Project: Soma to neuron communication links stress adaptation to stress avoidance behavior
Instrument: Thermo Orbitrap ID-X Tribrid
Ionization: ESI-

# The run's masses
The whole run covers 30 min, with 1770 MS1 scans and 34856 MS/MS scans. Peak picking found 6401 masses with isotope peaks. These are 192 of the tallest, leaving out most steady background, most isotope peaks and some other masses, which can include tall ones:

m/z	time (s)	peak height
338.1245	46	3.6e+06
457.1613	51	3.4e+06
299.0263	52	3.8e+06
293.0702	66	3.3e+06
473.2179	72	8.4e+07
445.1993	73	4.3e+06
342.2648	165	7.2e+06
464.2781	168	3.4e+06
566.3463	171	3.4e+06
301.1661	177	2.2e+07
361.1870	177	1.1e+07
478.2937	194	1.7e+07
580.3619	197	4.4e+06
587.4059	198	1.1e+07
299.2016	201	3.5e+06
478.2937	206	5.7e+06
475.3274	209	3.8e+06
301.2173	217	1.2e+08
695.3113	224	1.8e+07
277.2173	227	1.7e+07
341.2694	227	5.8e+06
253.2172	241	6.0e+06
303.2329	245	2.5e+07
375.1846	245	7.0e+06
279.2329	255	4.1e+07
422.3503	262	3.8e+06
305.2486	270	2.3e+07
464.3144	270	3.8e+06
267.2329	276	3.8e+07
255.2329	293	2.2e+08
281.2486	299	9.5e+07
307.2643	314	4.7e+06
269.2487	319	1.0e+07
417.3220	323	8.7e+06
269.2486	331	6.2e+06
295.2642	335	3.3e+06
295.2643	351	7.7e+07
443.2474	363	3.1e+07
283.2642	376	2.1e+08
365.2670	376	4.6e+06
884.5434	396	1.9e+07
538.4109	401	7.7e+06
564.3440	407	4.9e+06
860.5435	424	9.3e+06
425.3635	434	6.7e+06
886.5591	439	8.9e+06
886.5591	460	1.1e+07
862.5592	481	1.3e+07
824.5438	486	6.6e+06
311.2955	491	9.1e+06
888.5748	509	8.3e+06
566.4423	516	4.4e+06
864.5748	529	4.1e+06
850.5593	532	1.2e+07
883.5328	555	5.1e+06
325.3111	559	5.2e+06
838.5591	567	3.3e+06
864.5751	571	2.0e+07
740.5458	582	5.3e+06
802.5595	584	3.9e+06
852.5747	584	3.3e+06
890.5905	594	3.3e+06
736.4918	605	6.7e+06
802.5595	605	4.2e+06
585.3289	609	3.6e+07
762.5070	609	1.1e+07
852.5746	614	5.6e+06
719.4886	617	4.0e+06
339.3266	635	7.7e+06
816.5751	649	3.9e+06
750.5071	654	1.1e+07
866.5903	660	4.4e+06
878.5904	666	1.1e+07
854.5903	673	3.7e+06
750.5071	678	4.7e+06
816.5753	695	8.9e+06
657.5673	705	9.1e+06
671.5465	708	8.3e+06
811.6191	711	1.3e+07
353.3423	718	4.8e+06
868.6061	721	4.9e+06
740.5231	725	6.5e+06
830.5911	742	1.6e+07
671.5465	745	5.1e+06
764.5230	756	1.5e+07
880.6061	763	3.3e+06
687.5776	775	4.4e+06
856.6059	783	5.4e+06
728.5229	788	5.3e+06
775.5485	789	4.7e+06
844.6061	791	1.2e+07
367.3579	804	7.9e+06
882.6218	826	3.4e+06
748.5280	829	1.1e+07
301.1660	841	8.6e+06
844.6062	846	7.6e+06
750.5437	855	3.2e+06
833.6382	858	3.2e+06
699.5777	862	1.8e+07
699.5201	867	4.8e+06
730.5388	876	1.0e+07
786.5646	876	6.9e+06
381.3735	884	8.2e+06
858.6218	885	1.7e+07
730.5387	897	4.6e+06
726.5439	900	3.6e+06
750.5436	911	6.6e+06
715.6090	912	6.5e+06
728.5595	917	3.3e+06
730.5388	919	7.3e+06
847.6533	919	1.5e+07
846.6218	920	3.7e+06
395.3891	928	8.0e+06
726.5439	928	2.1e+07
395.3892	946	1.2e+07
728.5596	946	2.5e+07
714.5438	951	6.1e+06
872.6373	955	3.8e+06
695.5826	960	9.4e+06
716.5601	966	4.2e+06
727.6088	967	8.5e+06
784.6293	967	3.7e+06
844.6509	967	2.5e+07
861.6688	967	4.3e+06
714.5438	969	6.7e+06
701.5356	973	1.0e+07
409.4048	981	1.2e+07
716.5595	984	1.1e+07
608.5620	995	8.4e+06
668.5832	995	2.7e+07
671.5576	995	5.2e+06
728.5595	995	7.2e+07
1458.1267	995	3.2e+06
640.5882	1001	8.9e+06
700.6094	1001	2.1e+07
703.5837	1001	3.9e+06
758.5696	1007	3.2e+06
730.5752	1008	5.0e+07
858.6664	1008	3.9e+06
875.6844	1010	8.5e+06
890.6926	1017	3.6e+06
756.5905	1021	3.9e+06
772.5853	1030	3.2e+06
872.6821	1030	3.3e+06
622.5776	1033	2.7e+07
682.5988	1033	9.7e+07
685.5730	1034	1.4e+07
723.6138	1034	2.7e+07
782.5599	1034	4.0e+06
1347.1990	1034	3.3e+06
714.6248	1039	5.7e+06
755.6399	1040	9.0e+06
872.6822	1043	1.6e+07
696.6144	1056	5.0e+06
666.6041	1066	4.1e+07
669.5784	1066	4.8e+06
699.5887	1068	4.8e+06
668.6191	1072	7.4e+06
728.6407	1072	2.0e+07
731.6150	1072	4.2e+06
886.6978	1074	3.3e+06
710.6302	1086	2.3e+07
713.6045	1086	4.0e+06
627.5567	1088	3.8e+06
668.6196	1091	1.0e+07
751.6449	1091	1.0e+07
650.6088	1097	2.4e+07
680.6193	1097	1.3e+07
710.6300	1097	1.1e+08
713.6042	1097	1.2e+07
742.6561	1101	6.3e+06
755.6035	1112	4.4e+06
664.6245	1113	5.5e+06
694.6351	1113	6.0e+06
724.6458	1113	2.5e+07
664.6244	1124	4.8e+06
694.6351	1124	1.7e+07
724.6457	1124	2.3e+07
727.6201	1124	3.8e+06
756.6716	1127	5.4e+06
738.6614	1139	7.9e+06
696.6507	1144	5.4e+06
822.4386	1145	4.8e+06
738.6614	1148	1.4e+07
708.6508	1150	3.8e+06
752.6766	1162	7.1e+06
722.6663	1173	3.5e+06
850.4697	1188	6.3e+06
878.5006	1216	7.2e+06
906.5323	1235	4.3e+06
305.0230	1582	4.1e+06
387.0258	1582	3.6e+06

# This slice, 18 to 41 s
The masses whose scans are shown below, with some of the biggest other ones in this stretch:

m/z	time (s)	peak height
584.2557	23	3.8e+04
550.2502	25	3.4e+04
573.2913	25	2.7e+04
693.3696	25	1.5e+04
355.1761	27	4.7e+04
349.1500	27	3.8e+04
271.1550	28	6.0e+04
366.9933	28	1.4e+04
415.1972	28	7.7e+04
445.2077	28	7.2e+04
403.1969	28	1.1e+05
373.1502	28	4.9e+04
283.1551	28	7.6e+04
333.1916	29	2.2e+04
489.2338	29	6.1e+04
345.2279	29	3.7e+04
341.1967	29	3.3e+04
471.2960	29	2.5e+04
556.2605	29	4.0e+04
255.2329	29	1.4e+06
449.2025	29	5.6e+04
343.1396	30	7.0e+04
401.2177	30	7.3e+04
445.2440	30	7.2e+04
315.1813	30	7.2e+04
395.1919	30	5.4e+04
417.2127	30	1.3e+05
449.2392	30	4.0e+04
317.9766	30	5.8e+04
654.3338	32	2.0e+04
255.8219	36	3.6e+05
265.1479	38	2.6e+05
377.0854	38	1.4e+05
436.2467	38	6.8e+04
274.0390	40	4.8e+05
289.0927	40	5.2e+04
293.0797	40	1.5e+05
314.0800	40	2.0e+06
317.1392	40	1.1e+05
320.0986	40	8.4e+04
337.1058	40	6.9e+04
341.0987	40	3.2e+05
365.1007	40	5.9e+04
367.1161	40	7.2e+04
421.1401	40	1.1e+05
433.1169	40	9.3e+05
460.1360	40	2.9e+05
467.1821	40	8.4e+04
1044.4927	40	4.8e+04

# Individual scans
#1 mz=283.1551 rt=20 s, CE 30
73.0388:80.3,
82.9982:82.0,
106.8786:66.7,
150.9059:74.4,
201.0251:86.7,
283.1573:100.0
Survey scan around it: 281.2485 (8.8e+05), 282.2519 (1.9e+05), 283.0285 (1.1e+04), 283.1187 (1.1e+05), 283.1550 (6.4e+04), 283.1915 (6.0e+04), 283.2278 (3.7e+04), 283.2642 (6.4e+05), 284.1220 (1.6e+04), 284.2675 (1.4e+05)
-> Ion formula probably C15H23O5-. A better scan would help confirm this. The spectrum may be mixed.

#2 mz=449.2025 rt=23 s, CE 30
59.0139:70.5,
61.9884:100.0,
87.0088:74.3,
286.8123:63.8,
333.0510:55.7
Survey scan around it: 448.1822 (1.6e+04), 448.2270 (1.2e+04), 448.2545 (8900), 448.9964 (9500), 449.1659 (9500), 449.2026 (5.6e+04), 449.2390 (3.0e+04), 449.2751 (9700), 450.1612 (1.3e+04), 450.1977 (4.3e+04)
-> Ion formula C20H33O11-; adduct and structure open. Another ion of the same compound would help confirm this. Some main peaks are unassigned, so the spectrum may be mixed. The spectrum may be mixed.

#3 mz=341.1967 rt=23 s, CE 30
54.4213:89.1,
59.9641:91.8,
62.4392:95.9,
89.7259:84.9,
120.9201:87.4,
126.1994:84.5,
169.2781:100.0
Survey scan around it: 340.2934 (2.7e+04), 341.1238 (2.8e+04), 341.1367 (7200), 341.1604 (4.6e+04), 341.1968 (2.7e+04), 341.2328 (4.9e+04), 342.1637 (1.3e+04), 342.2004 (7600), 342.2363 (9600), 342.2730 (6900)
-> Ion formula probably C18H29O6-. A better scan would help confirm this. Some main peaks are unassigned, so the spectrum may be mixed. The spectrum may be mixed.

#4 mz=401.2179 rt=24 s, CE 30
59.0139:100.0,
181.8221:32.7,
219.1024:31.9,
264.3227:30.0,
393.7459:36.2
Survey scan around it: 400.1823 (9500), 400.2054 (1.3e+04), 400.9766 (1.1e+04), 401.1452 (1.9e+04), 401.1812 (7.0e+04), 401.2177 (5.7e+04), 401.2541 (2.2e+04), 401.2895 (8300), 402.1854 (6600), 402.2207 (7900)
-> Ion formula probably C20H33O8-. The spectrum may be mixed.
Peaks: 59.0139: C2H3O2-; 219.1024: C13H15O3-

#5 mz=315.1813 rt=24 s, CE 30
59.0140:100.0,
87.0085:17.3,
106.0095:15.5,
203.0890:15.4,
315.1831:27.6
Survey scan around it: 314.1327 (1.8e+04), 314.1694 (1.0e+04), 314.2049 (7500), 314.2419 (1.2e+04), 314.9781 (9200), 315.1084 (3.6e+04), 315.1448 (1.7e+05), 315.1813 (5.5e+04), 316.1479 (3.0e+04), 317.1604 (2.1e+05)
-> Ion formula C16H27O6-; adduct and structure open. A better scan would help confirm this. The spectrum may be mixed.
Peaks: 59.0140: C2H3O2-; 87.0085: C3H3O3-; 315.1831: C16H27O6- precursor

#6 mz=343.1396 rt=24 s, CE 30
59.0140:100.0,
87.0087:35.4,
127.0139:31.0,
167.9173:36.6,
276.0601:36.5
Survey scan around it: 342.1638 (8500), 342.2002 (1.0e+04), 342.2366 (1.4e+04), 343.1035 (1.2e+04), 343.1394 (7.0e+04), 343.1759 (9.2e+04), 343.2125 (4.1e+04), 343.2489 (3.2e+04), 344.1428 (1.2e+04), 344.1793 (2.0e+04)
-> Ion formula probably C16H23O8-. The spectrum may be mixed.
Peaks: 59.0140: C2H3O2-; 87.0087: C3H3O3-

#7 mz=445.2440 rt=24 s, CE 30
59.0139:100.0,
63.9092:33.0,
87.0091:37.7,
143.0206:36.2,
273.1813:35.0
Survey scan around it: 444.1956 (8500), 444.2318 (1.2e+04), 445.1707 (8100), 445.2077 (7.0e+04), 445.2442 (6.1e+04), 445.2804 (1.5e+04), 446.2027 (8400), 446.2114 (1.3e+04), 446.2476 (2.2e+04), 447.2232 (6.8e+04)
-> Ion formula probably C22H37O9-. The spectrum may be mixed.
Peaks: 59.0139: C2H3O2-; 87.0091: C3H3O3-

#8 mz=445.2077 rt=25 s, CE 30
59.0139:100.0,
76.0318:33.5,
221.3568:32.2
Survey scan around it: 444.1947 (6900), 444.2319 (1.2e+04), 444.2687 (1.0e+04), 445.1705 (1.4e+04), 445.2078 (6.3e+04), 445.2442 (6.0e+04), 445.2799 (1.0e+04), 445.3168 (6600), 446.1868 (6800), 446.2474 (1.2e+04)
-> Ion formula probably C21H33O10-. A better scan would help confirm this. The spectrum may be mixed.
Peaks: 59.0139: C2H3O2-; 76.0318: C6H4-•

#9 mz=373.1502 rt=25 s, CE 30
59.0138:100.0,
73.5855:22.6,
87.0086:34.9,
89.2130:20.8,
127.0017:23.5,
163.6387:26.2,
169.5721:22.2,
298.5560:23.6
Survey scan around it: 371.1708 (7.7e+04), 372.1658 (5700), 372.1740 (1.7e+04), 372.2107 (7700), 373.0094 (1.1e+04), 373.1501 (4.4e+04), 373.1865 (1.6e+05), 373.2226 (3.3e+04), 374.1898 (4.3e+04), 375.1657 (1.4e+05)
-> Ion formula C17H25O9-; adduct and structure open. A better scan would help confirm this. Some main peaks are unassigned, so the spectrum may be mixed. The spectrum may be mixed.

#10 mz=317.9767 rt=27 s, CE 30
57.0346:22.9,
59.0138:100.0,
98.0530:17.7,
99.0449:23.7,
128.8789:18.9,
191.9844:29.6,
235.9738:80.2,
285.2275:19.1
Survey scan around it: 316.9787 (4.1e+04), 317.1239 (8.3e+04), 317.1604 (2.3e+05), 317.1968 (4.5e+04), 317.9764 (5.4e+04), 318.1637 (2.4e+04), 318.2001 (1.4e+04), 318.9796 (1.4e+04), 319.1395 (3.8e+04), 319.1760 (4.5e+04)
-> Reads as salt cluster ion (C6H11NO8PNaK-). A better scan would help confirm this. The spectrum may be mixed.

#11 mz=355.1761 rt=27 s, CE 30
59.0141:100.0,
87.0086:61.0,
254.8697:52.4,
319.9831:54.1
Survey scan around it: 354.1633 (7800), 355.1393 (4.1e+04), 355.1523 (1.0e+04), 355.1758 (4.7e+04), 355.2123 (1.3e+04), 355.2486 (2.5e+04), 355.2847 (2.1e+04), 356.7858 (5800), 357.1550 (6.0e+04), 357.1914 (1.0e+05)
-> Ion formula probably C18H27O7-. The spectrum may be mixed.
Peaks: 59.0141: C2H3O2-; 87.0086: C3H3O3-

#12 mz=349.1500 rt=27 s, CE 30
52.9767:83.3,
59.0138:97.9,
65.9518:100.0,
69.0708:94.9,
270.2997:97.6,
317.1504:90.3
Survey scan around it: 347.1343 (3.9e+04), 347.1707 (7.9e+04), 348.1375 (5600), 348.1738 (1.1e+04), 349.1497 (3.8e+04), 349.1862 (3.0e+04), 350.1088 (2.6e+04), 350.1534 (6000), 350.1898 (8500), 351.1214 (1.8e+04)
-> Ion formula probably C15H25O9-. A better scan would help confirm this. Some main peaks are unassigned, so the spectrum may be mixed.

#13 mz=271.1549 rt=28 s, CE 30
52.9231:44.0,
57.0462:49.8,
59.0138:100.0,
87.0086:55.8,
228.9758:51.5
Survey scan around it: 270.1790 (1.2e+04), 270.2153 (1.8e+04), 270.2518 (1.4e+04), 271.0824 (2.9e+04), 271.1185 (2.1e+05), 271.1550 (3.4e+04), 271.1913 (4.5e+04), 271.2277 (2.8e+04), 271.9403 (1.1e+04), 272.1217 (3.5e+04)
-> Ion formula probably C14H23O5-. The spectrum may be mixed.
Peaks: 59.0138: C2H3O2-; 87.0086: C3H3O3-

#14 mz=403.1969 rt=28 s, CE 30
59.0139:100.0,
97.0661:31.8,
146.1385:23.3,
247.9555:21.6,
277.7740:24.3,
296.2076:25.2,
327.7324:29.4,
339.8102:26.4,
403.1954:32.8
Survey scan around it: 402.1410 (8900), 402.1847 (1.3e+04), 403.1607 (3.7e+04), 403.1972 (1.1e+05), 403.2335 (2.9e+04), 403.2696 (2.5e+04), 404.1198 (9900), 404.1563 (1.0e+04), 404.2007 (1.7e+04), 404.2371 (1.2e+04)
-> Ion formula probably C19H31O9-. A better scan would help confirm this.

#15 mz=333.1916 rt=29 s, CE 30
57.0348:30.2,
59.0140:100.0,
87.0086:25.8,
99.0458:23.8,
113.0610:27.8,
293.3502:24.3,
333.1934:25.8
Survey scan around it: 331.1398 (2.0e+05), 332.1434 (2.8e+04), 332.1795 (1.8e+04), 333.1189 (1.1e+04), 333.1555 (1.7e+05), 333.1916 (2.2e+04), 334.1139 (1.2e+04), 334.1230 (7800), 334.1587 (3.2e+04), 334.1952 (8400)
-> Ion formula probably C16H29O7-. A better scan would help confirm this. The spectrum may be mixed.
Peaks: 57.0348: C3H5O-; 59.0140: C2H3O2-; 87.0086: C3H3O3-; 99.0458: C5H7O2-; 113.0610: C6H9O2-; 333.1934: C16H29O7- precursor

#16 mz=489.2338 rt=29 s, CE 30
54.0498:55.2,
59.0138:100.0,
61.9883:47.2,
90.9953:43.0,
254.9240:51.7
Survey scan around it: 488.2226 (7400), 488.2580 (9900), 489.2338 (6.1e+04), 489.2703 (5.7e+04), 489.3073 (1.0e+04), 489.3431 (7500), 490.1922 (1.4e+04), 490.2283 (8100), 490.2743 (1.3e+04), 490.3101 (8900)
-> Ion formula probably C23H37O11-. Another ion of the same compound would help confirm this. Some main peaks are unassigned, so the spectrum may be mixed. The spectrum may be mixed.

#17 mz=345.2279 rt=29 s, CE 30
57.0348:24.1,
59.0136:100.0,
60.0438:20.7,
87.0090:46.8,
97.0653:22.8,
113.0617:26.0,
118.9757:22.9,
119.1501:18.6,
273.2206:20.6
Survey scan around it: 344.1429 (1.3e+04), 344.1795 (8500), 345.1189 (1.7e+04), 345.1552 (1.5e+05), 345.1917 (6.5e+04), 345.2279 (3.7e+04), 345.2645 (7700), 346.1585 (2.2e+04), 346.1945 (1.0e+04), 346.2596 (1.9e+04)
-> Ion formula probably C18H33O6-. The spectrum may be mixed.
Peaks: 57.0348: C3H5O-; 59.0136: C2H3O2-; 87.0090: C3H3O3-; 97.0653: C6H9O-; 113.0617: C6H9O2-

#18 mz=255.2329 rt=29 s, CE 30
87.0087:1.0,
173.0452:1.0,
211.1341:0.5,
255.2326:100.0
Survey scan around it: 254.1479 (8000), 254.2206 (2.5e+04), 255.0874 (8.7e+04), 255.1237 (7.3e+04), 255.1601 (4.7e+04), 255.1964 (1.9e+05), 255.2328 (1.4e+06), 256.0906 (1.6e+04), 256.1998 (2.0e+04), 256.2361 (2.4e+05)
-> Ion formula probably C16H31O2-. A better scan would help confirm this.

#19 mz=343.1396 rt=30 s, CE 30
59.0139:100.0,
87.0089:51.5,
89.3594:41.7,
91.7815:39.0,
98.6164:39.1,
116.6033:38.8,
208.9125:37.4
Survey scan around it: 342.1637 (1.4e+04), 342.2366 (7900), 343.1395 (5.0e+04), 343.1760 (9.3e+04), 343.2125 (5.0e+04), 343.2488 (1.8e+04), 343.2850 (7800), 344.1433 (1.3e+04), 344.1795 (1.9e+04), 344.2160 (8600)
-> Ion formula probably C16H23O8-. Some main peaks are unassigned, so the spectrum may be mixed. The spectrum may be mixed.

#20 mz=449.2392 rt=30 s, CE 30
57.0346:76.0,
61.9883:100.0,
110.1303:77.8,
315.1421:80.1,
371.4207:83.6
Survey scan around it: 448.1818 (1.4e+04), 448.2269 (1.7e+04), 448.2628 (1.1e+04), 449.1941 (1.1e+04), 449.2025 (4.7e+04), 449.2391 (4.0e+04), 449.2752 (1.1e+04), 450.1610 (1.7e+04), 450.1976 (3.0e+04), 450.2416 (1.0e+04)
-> Ion formula probably C21H37O10-. Another ion of the same compound would help confirm this. Some main peaks are unassigned, so the spectrum may be mixed. The spectrum may be mixed.

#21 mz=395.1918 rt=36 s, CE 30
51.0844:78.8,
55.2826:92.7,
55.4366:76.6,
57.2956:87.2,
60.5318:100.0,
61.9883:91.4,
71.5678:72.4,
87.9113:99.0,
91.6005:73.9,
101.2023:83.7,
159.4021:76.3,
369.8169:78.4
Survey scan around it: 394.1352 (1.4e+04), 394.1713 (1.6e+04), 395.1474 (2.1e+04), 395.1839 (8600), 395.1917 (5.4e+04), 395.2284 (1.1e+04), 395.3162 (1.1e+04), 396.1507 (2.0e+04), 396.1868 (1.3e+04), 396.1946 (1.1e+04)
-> Ion formula probably C17H31O10-. Another ion of the same compound would help confirm this. Some main peaks are unassigned, so the spectrum may be mixed. The spectrum may be mixed.

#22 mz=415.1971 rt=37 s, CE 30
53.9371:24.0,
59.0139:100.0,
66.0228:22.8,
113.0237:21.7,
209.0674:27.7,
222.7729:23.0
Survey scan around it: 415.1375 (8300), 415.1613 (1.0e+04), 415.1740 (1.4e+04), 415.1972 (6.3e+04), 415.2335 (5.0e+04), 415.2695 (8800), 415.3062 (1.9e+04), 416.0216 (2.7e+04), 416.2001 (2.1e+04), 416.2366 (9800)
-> Ion formula C20H31O9-; adduct and structure open. A better scan would help confirm this. The spectrum may be mixed.
Peaks: 59.0139: C2H3O2-; 113.0237: C5H5O3-; 209.0674: C7H13O7-

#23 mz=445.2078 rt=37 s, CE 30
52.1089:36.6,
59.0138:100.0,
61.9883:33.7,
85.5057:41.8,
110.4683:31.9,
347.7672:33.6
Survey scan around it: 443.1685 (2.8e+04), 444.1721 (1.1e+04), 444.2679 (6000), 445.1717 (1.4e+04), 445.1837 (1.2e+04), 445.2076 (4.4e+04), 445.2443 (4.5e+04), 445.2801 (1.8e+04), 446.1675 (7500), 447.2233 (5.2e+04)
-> Ion formula probably C21H33O10-. A better scan would help confirm this. Some main peaks are unassigned, so the spectrum may be mixed. The spectrum may be mixed.

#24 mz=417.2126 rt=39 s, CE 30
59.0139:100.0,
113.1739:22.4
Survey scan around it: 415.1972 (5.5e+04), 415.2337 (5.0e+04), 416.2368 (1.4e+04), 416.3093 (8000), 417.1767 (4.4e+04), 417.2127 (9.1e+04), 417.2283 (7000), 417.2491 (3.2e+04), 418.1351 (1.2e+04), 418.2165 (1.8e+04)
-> Ion formula probably C20H33O9-. A better scan would help confirm this.
Peaks: 59.0139: C2H3O2-

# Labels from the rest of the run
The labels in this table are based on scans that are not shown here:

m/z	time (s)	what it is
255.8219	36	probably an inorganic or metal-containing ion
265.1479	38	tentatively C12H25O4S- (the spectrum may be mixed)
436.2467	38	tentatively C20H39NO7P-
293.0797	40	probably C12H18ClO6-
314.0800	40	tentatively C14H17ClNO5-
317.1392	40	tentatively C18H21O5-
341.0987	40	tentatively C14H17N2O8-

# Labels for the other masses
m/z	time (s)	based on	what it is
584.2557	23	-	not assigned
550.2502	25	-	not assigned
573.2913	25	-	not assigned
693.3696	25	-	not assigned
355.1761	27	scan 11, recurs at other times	tentatively C18H27O7- (the spectrum may be mixed) (perhaps background, or a peak's tail)
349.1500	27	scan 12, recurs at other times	tentatively C15H25O9- (the spectrum may be mixed) (perhaps background, or a peak's tail)
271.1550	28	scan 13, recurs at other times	tentatively C14H23O5- (the spectrum may be mixed) (perhaps background, or a peak's tail)
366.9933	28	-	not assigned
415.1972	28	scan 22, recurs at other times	probably C20H31O9- (the spectrum may be mixed) (perhaps background, or a peak's tail)
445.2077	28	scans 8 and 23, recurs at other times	tentatively C21H33O10- (the spectrum may be mixed) (perhaps background, or a peak's tail)
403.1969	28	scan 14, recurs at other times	tentatively C19H31O9- (perhaps background, or a peak's tail)
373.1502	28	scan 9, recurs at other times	probably C17H25O9- (the spectrum may be mixed) (perhaps background, or a peak's tail)
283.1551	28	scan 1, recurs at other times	tentatively C15H23O5- (the spectrum may be mixed) (perhaps background, or a peak's tail)
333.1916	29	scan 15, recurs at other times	tentatively C16H29O7- (the spectrum may be mixed) (perhaps background, or a peak's tail)
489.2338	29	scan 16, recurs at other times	tentatively C23H37O11- (the spectrum may be mixed) (perhaps background, or a peak's tail)
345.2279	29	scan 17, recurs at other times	tentatively C18H33O6- (the spectrum may be mixed) (perhaps background, or a peak's tail)
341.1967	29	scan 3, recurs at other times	tentatively C18H29O6- (the spectrum may be mixed) (perhaps background, or a peak's tail)
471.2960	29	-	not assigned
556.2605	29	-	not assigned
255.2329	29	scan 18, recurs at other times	tentatively C16H31O2- (perhaps background, or a peak's tail)
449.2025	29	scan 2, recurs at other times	probably C20H33O11- (the spectrum may be mixed) (perhaps background, or a peak's tail)
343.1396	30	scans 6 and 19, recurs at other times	tentatively C16H23O8- (the spectrum may be mixed) (perhaps background, or a peak's tail)
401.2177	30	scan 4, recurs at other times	tentatively C20H33O8- (the spectrum may be mixed) (perhaps background, or a peak's tail)
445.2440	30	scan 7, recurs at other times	tentatively C22H37O9- (the spectrum may be mixed) (perhaps background, or a peak's tail)
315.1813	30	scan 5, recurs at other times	probably C16H27O6- (the spectrum may be mixed) (perhaps background, or a peak's tail)
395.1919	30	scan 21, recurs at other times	tentatively C17H31O10- (the spectrum may be mixed) (perhaps background, or a peak's tail)
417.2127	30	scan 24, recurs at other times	tentatively C20H33O9- (perhaps background, or a peak's tail)
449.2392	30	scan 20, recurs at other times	tentatively C21H37O10- (the spectrum may be mixed) (perhaps background, or a peak's tail)
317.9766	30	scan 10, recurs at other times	probably a salt cluster ion (perhaps background, or a peak's tail)
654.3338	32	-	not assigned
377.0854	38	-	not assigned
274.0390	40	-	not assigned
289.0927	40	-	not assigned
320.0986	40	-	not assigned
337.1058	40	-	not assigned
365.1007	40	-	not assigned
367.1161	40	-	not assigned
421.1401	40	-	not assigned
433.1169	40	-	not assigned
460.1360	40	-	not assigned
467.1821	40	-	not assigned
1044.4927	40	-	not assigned